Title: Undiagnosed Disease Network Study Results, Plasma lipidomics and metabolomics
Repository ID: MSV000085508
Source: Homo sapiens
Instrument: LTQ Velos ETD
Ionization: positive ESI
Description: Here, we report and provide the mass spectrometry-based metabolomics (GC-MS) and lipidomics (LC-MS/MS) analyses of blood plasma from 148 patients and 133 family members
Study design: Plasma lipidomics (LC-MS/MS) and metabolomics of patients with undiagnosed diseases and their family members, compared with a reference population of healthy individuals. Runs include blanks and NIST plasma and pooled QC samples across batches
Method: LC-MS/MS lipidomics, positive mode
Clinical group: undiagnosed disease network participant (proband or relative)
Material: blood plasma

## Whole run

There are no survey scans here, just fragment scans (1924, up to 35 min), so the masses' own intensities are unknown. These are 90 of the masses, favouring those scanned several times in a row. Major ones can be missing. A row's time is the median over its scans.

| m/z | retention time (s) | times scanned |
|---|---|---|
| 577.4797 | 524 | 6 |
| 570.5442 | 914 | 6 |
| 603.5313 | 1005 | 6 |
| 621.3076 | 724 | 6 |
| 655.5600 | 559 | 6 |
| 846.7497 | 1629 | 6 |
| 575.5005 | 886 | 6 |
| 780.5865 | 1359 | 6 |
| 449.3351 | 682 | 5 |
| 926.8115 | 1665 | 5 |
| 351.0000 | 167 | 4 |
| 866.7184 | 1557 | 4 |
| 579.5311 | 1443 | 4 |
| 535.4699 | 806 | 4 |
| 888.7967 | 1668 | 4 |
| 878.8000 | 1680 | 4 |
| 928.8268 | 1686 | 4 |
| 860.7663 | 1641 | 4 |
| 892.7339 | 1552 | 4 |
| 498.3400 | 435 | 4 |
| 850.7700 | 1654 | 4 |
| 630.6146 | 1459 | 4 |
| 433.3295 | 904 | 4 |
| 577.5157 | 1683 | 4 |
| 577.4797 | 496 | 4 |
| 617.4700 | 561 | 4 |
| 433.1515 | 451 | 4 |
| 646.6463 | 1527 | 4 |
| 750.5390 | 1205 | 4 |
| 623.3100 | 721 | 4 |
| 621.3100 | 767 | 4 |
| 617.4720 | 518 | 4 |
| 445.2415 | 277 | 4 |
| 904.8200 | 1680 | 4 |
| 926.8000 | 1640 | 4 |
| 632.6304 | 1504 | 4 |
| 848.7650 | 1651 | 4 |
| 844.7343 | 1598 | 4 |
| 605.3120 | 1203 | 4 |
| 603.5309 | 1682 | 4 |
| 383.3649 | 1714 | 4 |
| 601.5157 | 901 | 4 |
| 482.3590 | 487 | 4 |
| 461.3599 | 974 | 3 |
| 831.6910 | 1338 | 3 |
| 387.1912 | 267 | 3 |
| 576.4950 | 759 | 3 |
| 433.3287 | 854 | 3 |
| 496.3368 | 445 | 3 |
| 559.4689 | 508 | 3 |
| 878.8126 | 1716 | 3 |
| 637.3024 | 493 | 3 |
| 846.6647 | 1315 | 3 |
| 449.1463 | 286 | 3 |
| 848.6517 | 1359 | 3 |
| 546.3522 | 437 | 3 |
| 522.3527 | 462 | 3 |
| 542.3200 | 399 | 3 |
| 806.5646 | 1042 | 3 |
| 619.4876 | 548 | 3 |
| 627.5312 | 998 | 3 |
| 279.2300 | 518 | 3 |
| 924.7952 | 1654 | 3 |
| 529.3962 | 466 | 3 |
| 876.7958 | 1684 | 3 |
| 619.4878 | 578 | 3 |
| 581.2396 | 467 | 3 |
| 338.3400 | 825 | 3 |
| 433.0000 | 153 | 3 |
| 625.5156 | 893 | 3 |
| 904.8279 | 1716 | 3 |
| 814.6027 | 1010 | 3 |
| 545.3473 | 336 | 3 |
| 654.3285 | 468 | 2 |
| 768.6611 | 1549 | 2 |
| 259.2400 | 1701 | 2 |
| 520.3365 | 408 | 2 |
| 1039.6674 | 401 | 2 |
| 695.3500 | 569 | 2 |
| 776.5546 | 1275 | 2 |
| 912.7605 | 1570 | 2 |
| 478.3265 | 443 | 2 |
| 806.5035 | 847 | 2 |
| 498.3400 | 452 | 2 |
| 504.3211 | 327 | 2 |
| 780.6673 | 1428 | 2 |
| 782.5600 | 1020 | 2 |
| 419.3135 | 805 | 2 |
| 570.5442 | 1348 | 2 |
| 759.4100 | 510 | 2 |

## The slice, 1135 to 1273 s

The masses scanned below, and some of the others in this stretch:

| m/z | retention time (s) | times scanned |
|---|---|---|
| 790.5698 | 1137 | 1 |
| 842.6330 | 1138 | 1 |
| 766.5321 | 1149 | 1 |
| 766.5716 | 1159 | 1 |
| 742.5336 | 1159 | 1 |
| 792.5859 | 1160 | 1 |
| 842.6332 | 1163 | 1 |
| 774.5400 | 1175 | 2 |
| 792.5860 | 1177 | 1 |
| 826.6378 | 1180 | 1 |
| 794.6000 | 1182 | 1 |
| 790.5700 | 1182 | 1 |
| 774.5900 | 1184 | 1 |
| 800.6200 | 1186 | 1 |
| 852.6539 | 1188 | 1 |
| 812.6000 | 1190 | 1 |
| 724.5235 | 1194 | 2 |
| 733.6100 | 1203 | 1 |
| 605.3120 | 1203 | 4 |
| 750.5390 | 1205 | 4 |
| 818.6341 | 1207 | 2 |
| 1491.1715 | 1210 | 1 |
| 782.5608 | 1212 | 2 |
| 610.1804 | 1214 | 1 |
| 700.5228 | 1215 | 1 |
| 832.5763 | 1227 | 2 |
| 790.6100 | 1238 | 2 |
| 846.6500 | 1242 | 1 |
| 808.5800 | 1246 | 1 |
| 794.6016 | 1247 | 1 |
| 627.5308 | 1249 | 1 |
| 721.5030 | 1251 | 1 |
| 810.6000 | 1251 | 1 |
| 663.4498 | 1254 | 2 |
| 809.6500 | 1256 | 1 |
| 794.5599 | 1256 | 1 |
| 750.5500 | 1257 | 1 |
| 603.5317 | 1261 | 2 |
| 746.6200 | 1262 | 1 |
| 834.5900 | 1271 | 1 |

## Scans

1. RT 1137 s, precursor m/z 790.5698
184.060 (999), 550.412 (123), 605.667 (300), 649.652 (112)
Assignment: Best ion formula, uncertain: C46H81NO7P+. This scan alone may not settle the call. Estimated probability 0.70.
Peak assignments: 184.060 = C8H10NO4+; 550.412 = C33H59O4P+•

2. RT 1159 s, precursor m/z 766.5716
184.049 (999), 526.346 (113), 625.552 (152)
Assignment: Best ion formula, uncertain: C44H81NO7P+. This scan alone may not settle the call. Estimated probability 0.67.
Peak assignments: 625.552 = C42H73O3+ loss of C2H8NO4P

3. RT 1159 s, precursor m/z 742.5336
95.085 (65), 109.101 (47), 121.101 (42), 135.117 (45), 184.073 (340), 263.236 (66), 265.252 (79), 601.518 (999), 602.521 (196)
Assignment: Composition C41H77NO8P+; not identified further. Estimated probability 0.99. Class: Glycerophospholipids.
Peak assignments: 95.085 = C7H11+; 109.101 = C8H13+; 121.101 = C9H13+; 135.117 = C10H15+; 184.073 = C5H15NO4P+; 263.236 = C18H31O+; 265.252 = C18H33O+; 601.518 = C39H69O4+ loss of C2H8NO4P

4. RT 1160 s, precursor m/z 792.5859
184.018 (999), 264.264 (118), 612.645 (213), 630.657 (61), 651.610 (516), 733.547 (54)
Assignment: Best ion formula, uncertain: C46H83NO7P+. This scan alone may not settle the call. Much of the strong signal is not assigned to this ion.

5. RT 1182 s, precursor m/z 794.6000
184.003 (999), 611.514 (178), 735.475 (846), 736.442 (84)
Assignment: Best ion formula, uncertain: C46H85NO7P+. This scan alone may not settle the call. Estimated probability 0.71.
Peak assignments: 611.514 = C37H72O4P+ loss of C9H13NO3

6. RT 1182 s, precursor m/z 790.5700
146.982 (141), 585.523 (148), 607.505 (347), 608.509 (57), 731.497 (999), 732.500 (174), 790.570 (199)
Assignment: Likely formula C44H82NO7P ([M+Na]+, ion C44H82NNaO7P+). Estimated probability 0.77. Class: Glycerophospholipids.
Peak assignments: 146.982 = C2H5NaO4P+; 585.523 = C39H69O3+; 731.497 = C41H73NaO7P+ loss of C3H9N; 790.570 = C44H82NNaO7P+ precursor

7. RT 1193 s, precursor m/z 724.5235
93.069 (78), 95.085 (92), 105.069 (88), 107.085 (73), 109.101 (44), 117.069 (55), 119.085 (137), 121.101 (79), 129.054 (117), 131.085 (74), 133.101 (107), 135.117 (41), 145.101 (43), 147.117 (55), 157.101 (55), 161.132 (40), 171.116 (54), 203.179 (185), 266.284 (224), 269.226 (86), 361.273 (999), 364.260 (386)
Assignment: Composition C41H75NO7P+; not identified further. Estimated probability 1.00. Class: Glycerophospholipids.
Peak assignments: 93.069 = C7H9+; 95.085 = C7H11+; 105.069 = C8H9+; 107.085 = C8H11+; 109.101 = C8H13+; 117.069 = C9H9+; 119.085 = C9H11+; 121.101 = C9H13+; 129.054 = C6H9O3+; 131.085 = C10H11+; 133.101 = C10H13+; 135.117 = C10H15+; 145.101 = C11H13+; 147.117 = C11H15+; 157.101 = C12H13+; 161.132 = C12H17+; 171.116 = C13H15+; 203.179 = C15H23+; 266.284 = C18H36N+; 269.226 = C20H29+; 361.273 = C23H37O3+; 364.260 = C18H39NO4P+

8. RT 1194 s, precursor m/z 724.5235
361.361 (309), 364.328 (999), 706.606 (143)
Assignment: Best ion formula, uncertain: C41H75NO7P+. This scan alone may not settle the call.

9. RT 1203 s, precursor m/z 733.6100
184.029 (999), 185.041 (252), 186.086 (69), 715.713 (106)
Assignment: Best ion formula, uncertain: C41H84N2O6P+. The selected precursor is its M+2 isotope peak.

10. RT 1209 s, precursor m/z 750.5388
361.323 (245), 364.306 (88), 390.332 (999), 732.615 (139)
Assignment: Best ion formula, uncertain: C43H77NO7P+. This scan alone may not settle the call.

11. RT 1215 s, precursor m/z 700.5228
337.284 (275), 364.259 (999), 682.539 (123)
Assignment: Best ion formula, uncertain: C39H75NO7P+. Estimated probability 0.84. Class: Glycerophospholipids.
Peak assignments: 364.259 = C22H36O4+•

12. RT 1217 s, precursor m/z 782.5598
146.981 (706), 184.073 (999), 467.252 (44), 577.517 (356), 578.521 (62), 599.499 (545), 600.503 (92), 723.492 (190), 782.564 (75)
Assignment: Composition C42H82NNaO8P+; not identified further. Estimated probability 0.97. Class: Glycerophospholipids.
Peak assignments: 146.981 = C2H5NaO4P+; 467.252 = C23H41NaO6P+; 577.517 = C37H69O4+; 599.499 = C37H68NaO4+ loss of C5H14NO4P; 723.492 = C39H73NaO8P+ loss of C3H9N; 782.564 = C42H82NNaO8P+ precursor

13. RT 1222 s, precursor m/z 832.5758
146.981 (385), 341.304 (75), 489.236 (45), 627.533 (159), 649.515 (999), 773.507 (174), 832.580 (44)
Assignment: A weak lead: PC 38:4, C46H84NO8P, [M+Na]+. Estimated probability 0.50.
Peak assignments: 146.981 = C2H5NaO4P+; 341.304 = C21H41O3+; 489.236 = C25H39NaO6P+; 627.533 = C41H71O4+; 773.507 = C43H75NaO8P+ loss of C3H9N; 832.580 = C46H84NNaO8P+ precursor

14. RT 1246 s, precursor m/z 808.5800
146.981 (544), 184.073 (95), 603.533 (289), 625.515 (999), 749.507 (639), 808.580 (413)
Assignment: Best ion formula, uncertain: C44H84NNaO8P+. Estimated probability 0.64. Class: Glycerophospholipids.
Peak assignments: 146.981 = C2H5NaO4P+; 603.533 = C39H71O4+; 749.507 = C41H75NaO8P+ loss of C3H9N; 808.580 = C44H84NNaO8P+ precursor

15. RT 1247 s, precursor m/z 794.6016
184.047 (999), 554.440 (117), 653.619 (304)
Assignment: Best ion formula, uncertain: C46H85NO7P+. Much of the strong signal is not assigned to this ion.

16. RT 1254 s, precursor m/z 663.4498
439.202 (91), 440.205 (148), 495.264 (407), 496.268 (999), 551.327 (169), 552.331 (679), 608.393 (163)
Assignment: [M+H]+ of C42H63O4P, probably Tris(2,4-di-tert-butylphenyl)phosphate, CC(C)(C)c1ccc(OP(=O)(Oc2ccc(C(C)(C)C)cc2C(C)(C)C)Oc2ccc(C(C)(C)C)cc2C(C)(C)C)c(C(C)(C)C)c1. Much of the strong signal is not assigned to this ion.

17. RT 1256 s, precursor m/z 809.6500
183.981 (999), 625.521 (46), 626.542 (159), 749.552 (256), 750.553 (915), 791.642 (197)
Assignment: Best ion formula, uncertain: C47H90N2O6P+. This scan alone may not settle the call. Much of the strong signal is not assigned to this ion.

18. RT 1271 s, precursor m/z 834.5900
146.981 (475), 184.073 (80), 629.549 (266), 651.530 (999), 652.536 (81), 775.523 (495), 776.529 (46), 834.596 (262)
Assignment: Best ion formula, uncertain: C46H86NNaO8P+. Estimated probability 0.59. Class: Glycerophospholipids.
Peak assignments: 146.981 = C2H5NaO4P+; 629.549 = C41H73O4+; 775.523 = C43H77NaO8P+ loss of C3H9N; 834.596 = C46H86NNaO8P+ precursor

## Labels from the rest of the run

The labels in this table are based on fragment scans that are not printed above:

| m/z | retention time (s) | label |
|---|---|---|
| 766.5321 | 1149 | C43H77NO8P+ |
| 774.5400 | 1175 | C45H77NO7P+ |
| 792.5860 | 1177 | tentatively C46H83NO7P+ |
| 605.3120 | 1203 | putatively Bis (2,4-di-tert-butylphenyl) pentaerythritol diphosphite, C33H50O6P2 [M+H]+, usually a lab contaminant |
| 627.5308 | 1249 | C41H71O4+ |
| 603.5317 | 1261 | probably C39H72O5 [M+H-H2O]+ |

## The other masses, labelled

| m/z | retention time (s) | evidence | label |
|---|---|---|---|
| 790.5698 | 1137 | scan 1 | tentatively C46H81NO7P+ |
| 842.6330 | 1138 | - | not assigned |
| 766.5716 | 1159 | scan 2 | tentatively C44H81NO7P+ |
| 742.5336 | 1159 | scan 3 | C41H77NO8P+ |
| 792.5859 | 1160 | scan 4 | tentatively C46H83NO7P+ (the spectrum may be mixed) |
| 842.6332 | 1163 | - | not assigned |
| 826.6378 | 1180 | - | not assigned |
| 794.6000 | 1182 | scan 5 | tentatively C46H85NO7P+ |
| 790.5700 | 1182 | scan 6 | probably C44H82NO7P [M+Na]+ |
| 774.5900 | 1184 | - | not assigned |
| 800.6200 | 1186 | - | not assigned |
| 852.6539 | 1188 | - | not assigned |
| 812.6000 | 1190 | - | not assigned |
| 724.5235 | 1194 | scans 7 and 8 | C41H75NO7P+ |
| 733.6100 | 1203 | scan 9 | perhaps an isotope peak of C41H84N2O6P+ |
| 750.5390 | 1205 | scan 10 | tentatively C43H77NO7P+ |
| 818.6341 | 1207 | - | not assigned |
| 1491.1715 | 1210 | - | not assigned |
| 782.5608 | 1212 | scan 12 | C42H82NNaO8P+ |
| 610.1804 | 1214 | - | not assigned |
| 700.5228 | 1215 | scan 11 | tentatively C39H75NO7P+ |
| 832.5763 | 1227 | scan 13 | tentatively PC 38:4, C46H84NO8P [M+Na]+ |
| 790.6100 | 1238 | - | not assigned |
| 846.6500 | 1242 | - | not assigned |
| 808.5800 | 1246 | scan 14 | tentatively C44H84NNaO8P+ |
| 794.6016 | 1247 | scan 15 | tentatively C46H85NO7P+ (the spectrum may be mixed) |
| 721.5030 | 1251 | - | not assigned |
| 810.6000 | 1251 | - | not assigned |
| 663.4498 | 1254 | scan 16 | likely Tris(2,4-di-tert-butylphenyl)phosphate, C42H63O4P [M+H]+ (the spectrum may be mixed), usually a lab contaminant |
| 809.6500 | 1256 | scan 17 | tentatively C47H90N2O6P+ (the spectrum may be mixed) |
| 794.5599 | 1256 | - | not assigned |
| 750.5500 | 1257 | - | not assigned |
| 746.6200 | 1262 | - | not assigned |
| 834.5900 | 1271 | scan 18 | tentatively C46H86NNaO8P+ |